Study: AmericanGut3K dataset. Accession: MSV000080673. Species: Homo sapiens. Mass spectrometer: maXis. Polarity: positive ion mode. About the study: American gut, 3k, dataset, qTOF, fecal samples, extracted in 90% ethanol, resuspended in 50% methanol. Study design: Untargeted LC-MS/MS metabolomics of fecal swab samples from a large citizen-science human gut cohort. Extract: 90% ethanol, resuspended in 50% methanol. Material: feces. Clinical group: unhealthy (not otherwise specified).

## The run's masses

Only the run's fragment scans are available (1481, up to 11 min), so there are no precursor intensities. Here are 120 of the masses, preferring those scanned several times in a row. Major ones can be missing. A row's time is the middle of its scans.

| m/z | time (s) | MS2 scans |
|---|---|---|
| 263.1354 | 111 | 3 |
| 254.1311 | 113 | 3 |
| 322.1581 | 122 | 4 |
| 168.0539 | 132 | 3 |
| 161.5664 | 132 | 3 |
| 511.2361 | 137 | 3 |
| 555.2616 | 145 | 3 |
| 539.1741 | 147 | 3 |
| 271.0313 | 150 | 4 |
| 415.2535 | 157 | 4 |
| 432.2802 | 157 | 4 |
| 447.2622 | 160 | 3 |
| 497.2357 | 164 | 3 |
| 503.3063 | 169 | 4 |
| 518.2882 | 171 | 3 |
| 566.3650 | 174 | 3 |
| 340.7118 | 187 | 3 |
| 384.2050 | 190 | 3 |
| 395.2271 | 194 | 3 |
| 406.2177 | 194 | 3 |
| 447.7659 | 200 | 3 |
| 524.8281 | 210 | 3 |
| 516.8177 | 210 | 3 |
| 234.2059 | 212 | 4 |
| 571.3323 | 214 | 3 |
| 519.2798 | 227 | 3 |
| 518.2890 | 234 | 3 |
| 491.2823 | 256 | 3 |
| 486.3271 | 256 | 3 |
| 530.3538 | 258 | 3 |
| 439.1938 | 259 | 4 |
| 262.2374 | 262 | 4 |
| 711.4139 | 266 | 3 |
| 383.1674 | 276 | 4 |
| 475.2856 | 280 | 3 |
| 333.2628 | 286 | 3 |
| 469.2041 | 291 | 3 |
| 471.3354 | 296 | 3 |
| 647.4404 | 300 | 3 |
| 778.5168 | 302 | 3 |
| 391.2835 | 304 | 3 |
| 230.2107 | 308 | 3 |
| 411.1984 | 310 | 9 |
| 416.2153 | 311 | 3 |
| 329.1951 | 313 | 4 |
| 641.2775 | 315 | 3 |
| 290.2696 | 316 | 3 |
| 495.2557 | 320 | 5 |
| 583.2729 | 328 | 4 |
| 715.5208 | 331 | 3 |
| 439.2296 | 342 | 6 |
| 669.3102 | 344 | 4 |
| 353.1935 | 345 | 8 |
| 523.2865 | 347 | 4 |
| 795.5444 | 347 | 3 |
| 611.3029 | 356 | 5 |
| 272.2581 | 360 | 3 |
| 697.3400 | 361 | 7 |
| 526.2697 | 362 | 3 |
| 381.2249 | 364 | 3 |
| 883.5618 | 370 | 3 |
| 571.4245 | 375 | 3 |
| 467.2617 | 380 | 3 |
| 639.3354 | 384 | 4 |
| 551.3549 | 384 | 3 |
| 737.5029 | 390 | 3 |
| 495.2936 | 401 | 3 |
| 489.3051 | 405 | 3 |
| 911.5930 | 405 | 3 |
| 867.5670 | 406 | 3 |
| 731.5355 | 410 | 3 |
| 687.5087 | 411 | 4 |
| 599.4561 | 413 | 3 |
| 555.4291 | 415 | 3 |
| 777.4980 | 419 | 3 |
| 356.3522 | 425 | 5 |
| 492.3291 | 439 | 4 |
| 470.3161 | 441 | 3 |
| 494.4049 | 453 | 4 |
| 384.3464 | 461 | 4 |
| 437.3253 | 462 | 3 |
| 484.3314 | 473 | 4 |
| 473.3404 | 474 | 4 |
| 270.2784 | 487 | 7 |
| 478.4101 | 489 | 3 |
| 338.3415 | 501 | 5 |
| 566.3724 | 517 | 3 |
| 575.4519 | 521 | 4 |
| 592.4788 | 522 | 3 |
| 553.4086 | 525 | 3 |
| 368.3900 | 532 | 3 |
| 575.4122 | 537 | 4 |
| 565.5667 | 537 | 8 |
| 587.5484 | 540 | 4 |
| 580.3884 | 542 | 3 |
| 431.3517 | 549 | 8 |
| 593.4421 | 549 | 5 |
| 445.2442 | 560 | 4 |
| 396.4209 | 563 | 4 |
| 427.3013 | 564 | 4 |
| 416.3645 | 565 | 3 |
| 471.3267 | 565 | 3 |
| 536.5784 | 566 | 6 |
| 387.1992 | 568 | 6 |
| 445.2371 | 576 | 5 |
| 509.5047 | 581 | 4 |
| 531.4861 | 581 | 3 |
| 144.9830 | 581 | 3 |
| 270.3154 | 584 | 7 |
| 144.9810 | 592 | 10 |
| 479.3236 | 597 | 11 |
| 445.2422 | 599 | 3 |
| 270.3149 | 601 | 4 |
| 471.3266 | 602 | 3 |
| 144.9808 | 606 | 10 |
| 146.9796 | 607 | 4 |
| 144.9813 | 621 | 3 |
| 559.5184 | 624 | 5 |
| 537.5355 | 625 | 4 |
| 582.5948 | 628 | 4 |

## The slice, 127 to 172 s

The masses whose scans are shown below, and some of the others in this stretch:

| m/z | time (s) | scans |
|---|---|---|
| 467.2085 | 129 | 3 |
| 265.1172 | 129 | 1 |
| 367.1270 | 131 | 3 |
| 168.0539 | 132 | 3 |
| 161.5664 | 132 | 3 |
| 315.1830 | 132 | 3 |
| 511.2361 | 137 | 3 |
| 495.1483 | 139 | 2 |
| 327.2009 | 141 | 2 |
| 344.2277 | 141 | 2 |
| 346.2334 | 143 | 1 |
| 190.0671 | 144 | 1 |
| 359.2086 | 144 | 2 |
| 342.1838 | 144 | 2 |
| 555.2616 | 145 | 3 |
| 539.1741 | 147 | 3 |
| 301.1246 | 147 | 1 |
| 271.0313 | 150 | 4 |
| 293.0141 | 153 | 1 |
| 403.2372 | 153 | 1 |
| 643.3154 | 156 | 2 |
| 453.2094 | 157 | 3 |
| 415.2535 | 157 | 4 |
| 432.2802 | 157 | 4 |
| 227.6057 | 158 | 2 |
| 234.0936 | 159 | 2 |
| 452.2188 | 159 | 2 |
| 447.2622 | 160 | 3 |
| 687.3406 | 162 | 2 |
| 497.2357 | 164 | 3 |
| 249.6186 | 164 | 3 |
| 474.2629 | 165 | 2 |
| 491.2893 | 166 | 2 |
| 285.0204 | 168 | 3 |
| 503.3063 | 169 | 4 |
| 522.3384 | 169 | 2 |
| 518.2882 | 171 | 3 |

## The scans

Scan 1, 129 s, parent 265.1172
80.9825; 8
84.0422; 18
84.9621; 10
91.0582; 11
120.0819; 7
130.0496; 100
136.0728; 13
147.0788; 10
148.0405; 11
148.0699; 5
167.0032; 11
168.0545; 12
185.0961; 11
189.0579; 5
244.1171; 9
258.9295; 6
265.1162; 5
[M+H]+ of C13H16N2O4: Phenylacetylglutamine, NC(=O)CCC(NC(=O)Cc1ccccc1)C(=O)O, or an isomer much like it. Estimated probability 0.93. Class: Carboxylic acids and derivatives.
Chance of each structure for C13H16N2O4 [M+H]+: Phenylacetylglutamine, NC(=O)CCC(NC(=O)Cc1ccccc1)C(=O)O: 43%; not listed: 57%
Peak formulas, by exact mass: 265.1162 precursor; 130.0496 C5H8NO3+

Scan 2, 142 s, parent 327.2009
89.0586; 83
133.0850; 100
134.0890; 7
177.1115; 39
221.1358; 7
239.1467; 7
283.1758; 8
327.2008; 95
Composition C14H31O8+; not identified further. Estimated probability 1.00.
Peak formulas, by exact mass: 327.2008 precursor; 283.1758 C12H27O7+; 177.1115 C8H17O4+; 133.0850 C6H13O3+; 89.0586 C4H9O2+

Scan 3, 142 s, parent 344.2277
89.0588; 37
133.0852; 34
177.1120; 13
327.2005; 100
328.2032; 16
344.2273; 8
[M+NH4]+ of C14H30O8: heptaethylene glycol, OCCOCCOCCOCCOCCOCCOCCO. Estimated probability 0.97. Class: Organooxygen compounds.
Chance of each structure for C14H30O8 [M+NH4]+: heptaethylene glycol, OCCOCCOCCOCCOCCOCCOCCO: 97%; not listed: 3%
Peak formulas, by exact mass: 344.2273 precursor; 327.2005 C14H31O8+; 177.1120 C8H17O4+ (piece *CCOCCOCCOCCO); 133.0852 C6H13O3+ (piece *CCOCCOCCO); 89.0588 C4H9O2+ (piece *CCOCCO)

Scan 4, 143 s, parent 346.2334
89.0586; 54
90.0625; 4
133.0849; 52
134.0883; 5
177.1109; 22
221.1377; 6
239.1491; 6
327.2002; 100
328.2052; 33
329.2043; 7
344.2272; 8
Tentative composition C14H34NO8+. The selected precursor is its M+2 isotope peak. Estimated probability 0.52.

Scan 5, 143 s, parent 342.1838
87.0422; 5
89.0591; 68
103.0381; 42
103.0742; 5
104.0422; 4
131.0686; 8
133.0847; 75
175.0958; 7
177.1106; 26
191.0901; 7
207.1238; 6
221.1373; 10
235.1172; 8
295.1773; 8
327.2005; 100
Probably not a sample metabolite as such: magnesium adduct ion, MgC18H28N3S+. Estimated probability 0.64.

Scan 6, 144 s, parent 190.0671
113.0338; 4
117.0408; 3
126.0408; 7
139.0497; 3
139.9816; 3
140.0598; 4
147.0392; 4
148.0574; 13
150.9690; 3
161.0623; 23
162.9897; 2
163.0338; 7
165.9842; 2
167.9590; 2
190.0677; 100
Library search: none. Formula: undetermined. Losses from the precursor: C2H2O to 148.0574. Low-mass fragments fit 113.0338 C4H5N2O2+.

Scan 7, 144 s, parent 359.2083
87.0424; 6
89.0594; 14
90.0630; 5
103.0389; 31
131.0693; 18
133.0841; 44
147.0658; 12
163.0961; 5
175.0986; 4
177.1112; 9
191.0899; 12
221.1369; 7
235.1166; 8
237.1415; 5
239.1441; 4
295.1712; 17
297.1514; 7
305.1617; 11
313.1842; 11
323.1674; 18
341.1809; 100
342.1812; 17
Probably not a sample metabolite as such: magnesium adduct ion, MgC17H35O4S+. Estimated probability 0.81.

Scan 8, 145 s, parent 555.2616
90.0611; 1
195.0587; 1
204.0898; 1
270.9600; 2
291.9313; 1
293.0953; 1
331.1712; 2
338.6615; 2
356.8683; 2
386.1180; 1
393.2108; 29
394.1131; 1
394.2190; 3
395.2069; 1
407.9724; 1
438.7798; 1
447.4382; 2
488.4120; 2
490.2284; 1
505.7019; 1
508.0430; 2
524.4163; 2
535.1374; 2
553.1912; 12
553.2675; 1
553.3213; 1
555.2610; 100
Tentative composition C22H44NaO14+. This scan alone may not settle the call. Estimated probability 0.67.
Chance of each structure for C22H44O14 [M+Na]+: OCCOCCOCCOCCOCCOCCOCCOCCOC1OC(CO)C(O)C(O)C1O (in silico): 11%; not listed: 89%
Peak formulas, by exact mass: 555.2610 precursor; 395.2069 C21H31O7+; 331.1712 C14H28NaO7+

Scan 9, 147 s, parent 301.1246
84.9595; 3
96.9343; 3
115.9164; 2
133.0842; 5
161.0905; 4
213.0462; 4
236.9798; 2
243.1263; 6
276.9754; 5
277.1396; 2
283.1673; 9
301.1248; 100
Tentative composition C12H22NaO7+. This ion alone may not settle the call.

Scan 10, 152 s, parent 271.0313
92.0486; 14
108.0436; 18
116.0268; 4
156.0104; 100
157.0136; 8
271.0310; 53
[M+H]+, C9H10N4O2S2, Cc1nnc(NS(=O)(=O)c2ccc(N)cc2)s1, sulfamethizole [level 2]. (Benzenoids / Benzene and substituted derivatives).
Peak formulas, by exact mass: 271.0310 precursor; 156.0104 C6H6NO2S+ (piece *S(=O)(=O)c1ccc(N)cc1); 116.0268 C3H6N3S+; 108.0436 C6H6NO+; 92.0486 C6H6N+ (piece *c1ccc(N)cc1)

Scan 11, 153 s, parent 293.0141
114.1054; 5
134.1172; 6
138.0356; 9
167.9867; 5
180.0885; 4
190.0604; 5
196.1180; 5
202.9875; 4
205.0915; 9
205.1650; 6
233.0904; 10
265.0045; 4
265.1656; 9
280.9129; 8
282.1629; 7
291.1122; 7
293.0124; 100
Elutes with scan 10, and together they fit one molecule, C9H10N4O2S2, as [M+H]+ there and [M+Na]+ here. The ion is then C9H10N4NaO2S2+.

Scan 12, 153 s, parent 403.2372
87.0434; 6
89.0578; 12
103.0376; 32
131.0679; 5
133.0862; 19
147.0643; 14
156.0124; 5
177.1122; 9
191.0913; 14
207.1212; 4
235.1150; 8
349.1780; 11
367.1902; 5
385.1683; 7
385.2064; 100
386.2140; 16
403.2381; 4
Probably not a sample metabolite as such: magnesium adduct ion, MgC14H36N4O6Na+. Estimated probability 0.73.

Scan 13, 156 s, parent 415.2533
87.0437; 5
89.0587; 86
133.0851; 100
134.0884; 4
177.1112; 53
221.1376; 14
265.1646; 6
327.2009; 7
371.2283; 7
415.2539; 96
C18H38O10, seen as [M+H]+. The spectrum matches Nonaethylene glycol, OCCOCCOCCOCCOCCOCCOCCOCCOCCO (MSI level 2).
Peak formulas, by exact mass: 415.2539 precursor; 371.2283 C16H35O9+; 327.2009 C14H31O8+ (piece *OCCOCCOCCOCCOCCOCCOCCO); 265.1646 C12H25O6+ (piece *CCOCCOCCOCCOCCOCCO); 221.1376 C10H21O5+ (piece *CCOCCOCCOCCOCCO); 177.1112 C8H17O4+ (piece *CCOCCOCCOCCO); 133.0851 C6H13O3+ (piece *CCOCCOCCO); 89.0587 C4H9O2+ (piece *CCOCCO); 87.0437 C4H7O2+

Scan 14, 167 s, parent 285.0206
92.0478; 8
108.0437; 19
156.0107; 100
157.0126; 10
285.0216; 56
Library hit: Sulfachloropyridazine; C10H9ClN4O2S; [M+H]+; Nc1ccc(S(=O)(=O)Nc2ccc(Cl)nn2)cc1. Ambiguous: Sulfaclozine (Nc1ccc(S(=O)(=O)Nc2cncc(Cl)n2)cc1) fits too.
Peak formulas, by exact mass: 285.0216 precursor; 156.0107 C6H6NO2S+; 108.0437 C6H6NO+

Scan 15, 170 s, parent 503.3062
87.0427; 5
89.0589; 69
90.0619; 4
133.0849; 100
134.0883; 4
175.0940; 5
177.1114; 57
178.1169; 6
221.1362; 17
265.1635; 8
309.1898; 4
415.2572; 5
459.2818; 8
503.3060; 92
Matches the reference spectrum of undecaethylene glycol. Formula C22H46O12, ion [M+H]+, structure OCCOCCOCCOCCOCCOCCOCCOCCOCCOCCOCCO.
Peak formulas, by exact mass: 503.3060 precursor; 459.2818 C20H43O11+; 265.1635 C12H25O6+ (piece *CCOCCOCCOCCOCCOCCO); 177.1114 C8H17O4+ (piece *CCOCCOCCOCCO); 133.0849 C6H13O3+ (piece *CCOCCOCCO); 89.0589 C4H9O2+ (piece *CCOCCO)

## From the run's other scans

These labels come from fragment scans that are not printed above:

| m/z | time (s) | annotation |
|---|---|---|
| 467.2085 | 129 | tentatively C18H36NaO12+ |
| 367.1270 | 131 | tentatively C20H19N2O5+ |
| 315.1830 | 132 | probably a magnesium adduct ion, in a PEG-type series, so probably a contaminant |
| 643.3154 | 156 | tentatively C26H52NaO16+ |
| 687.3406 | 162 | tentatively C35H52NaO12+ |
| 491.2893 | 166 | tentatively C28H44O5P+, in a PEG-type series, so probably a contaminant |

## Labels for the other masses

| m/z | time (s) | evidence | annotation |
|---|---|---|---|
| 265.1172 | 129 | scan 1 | Phenylacetylglutamine or an isomer, C13H16N2O4 [M+H]+ |
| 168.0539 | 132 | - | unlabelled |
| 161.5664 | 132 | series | likely an ethoxylated polymer, one of a series 44.026 Da apart in neutral mass |
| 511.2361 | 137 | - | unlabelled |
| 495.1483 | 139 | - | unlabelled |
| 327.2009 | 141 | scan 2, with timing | probably [M+H]+ of the molecule that gives 344.2277 (heptaethylene glycol), usually a lab contaminant |
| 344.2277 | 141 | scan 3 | heptaethylene glycol, C14H30O8 [M+NH4]+, usually a lab contaminant |
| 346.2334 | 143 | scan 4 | perhaps an isotope peak of C14H34NO8+ |
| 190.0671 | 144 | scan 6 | unlabelled |
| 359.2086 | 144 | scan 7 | probably a magnesium adduct ion, in a PEG-type series, so probably a contaminant |
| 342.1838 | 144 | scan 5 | probably a magnesium adduct ion, in a PEG-type series, so probably a contaminant |
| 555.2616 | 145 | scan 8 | tentatively C22H44NaO14+ |
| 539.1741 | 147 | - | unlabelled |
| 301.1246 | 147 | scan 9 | tentatively C12H22NaO7+ |
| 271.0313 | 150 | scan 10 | putatively sulfamethizole, C9H10N4O2S2 [M+H]+, often an added standard |
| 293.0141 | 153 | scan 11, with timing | probably [M+Na]+ of the molecule that gives 271.0313 (putatively sulfamethizole), often an added standard |
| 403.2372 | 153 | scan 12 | probably a magnesium adduct ion, in a PEG-type series, so probably a contaminant |
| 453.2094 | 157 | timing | probably [M+K]+ of the molecule that gives 415.2535 (putatively Nonaethylene glycol), usually a lab contaminant |
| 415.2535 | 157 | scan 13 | putatively Nonaethylene glycol, C18H38O10 [M+H]+, usually a lab contaminant |
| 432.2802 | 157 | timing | probably [M+NH4]+ of the molecule that gives 415.2535 (putatively Nonaethylene glycol), usually a lab contaminant |
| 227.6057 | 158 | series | likely an ethoxylated polymer, one of a series 44.026 Da apart in neutral mass |
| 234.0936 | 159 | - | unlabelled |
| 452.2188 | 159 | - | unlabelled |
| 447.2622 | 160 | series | likely an ethoxylated polymer, one of a series 44.026 Da apart in neutral mass |
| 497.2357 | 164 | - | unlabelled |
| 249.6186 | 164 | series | likely an ethoxylated polymer, one of a series 44.026 Da apart in neutral mass |
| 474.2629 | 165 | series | likely an ethoxylated polymer, one of a series 44.026 Da apart in neutral mass |
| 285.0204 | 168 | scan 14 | putatively Sulfachloropyridazine or an isomer, C10H9ClN4O2S [M+H]+, often an added standard |
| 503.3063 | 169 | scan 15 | putatively undecaethylene glycol, C22H46O12 [M+H]+, usually a lab contaminant |
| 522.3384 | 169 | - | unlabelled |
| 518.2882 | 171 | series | likely an ethoxylated polymer, one of a series 44.026 Da apart in neutral mass |

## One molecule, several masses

- At 141 s, 2 masses probably come from one molecule, heptaethylene glycol (C14H30O8), usually a lab contaminant: 344.2277 [M+NH4]+ and 327.2009 [M+H]+.
- At 150 s, 2 masses probably come from one molecule, putatively sulfamethizole (C9H10N4O2S2), often an added standard: 271.0313 [M+H]+ and 293.0141 [M+Na]+.
- At 157 s, 3 masses probably come from one molecule, putatively Nonaethylene glycol (C18H38O10), usually a lab contaminant: 415.2535 [M+H]+, 432.2802 [M+NH4]+ and 453.2094 [M+K]+.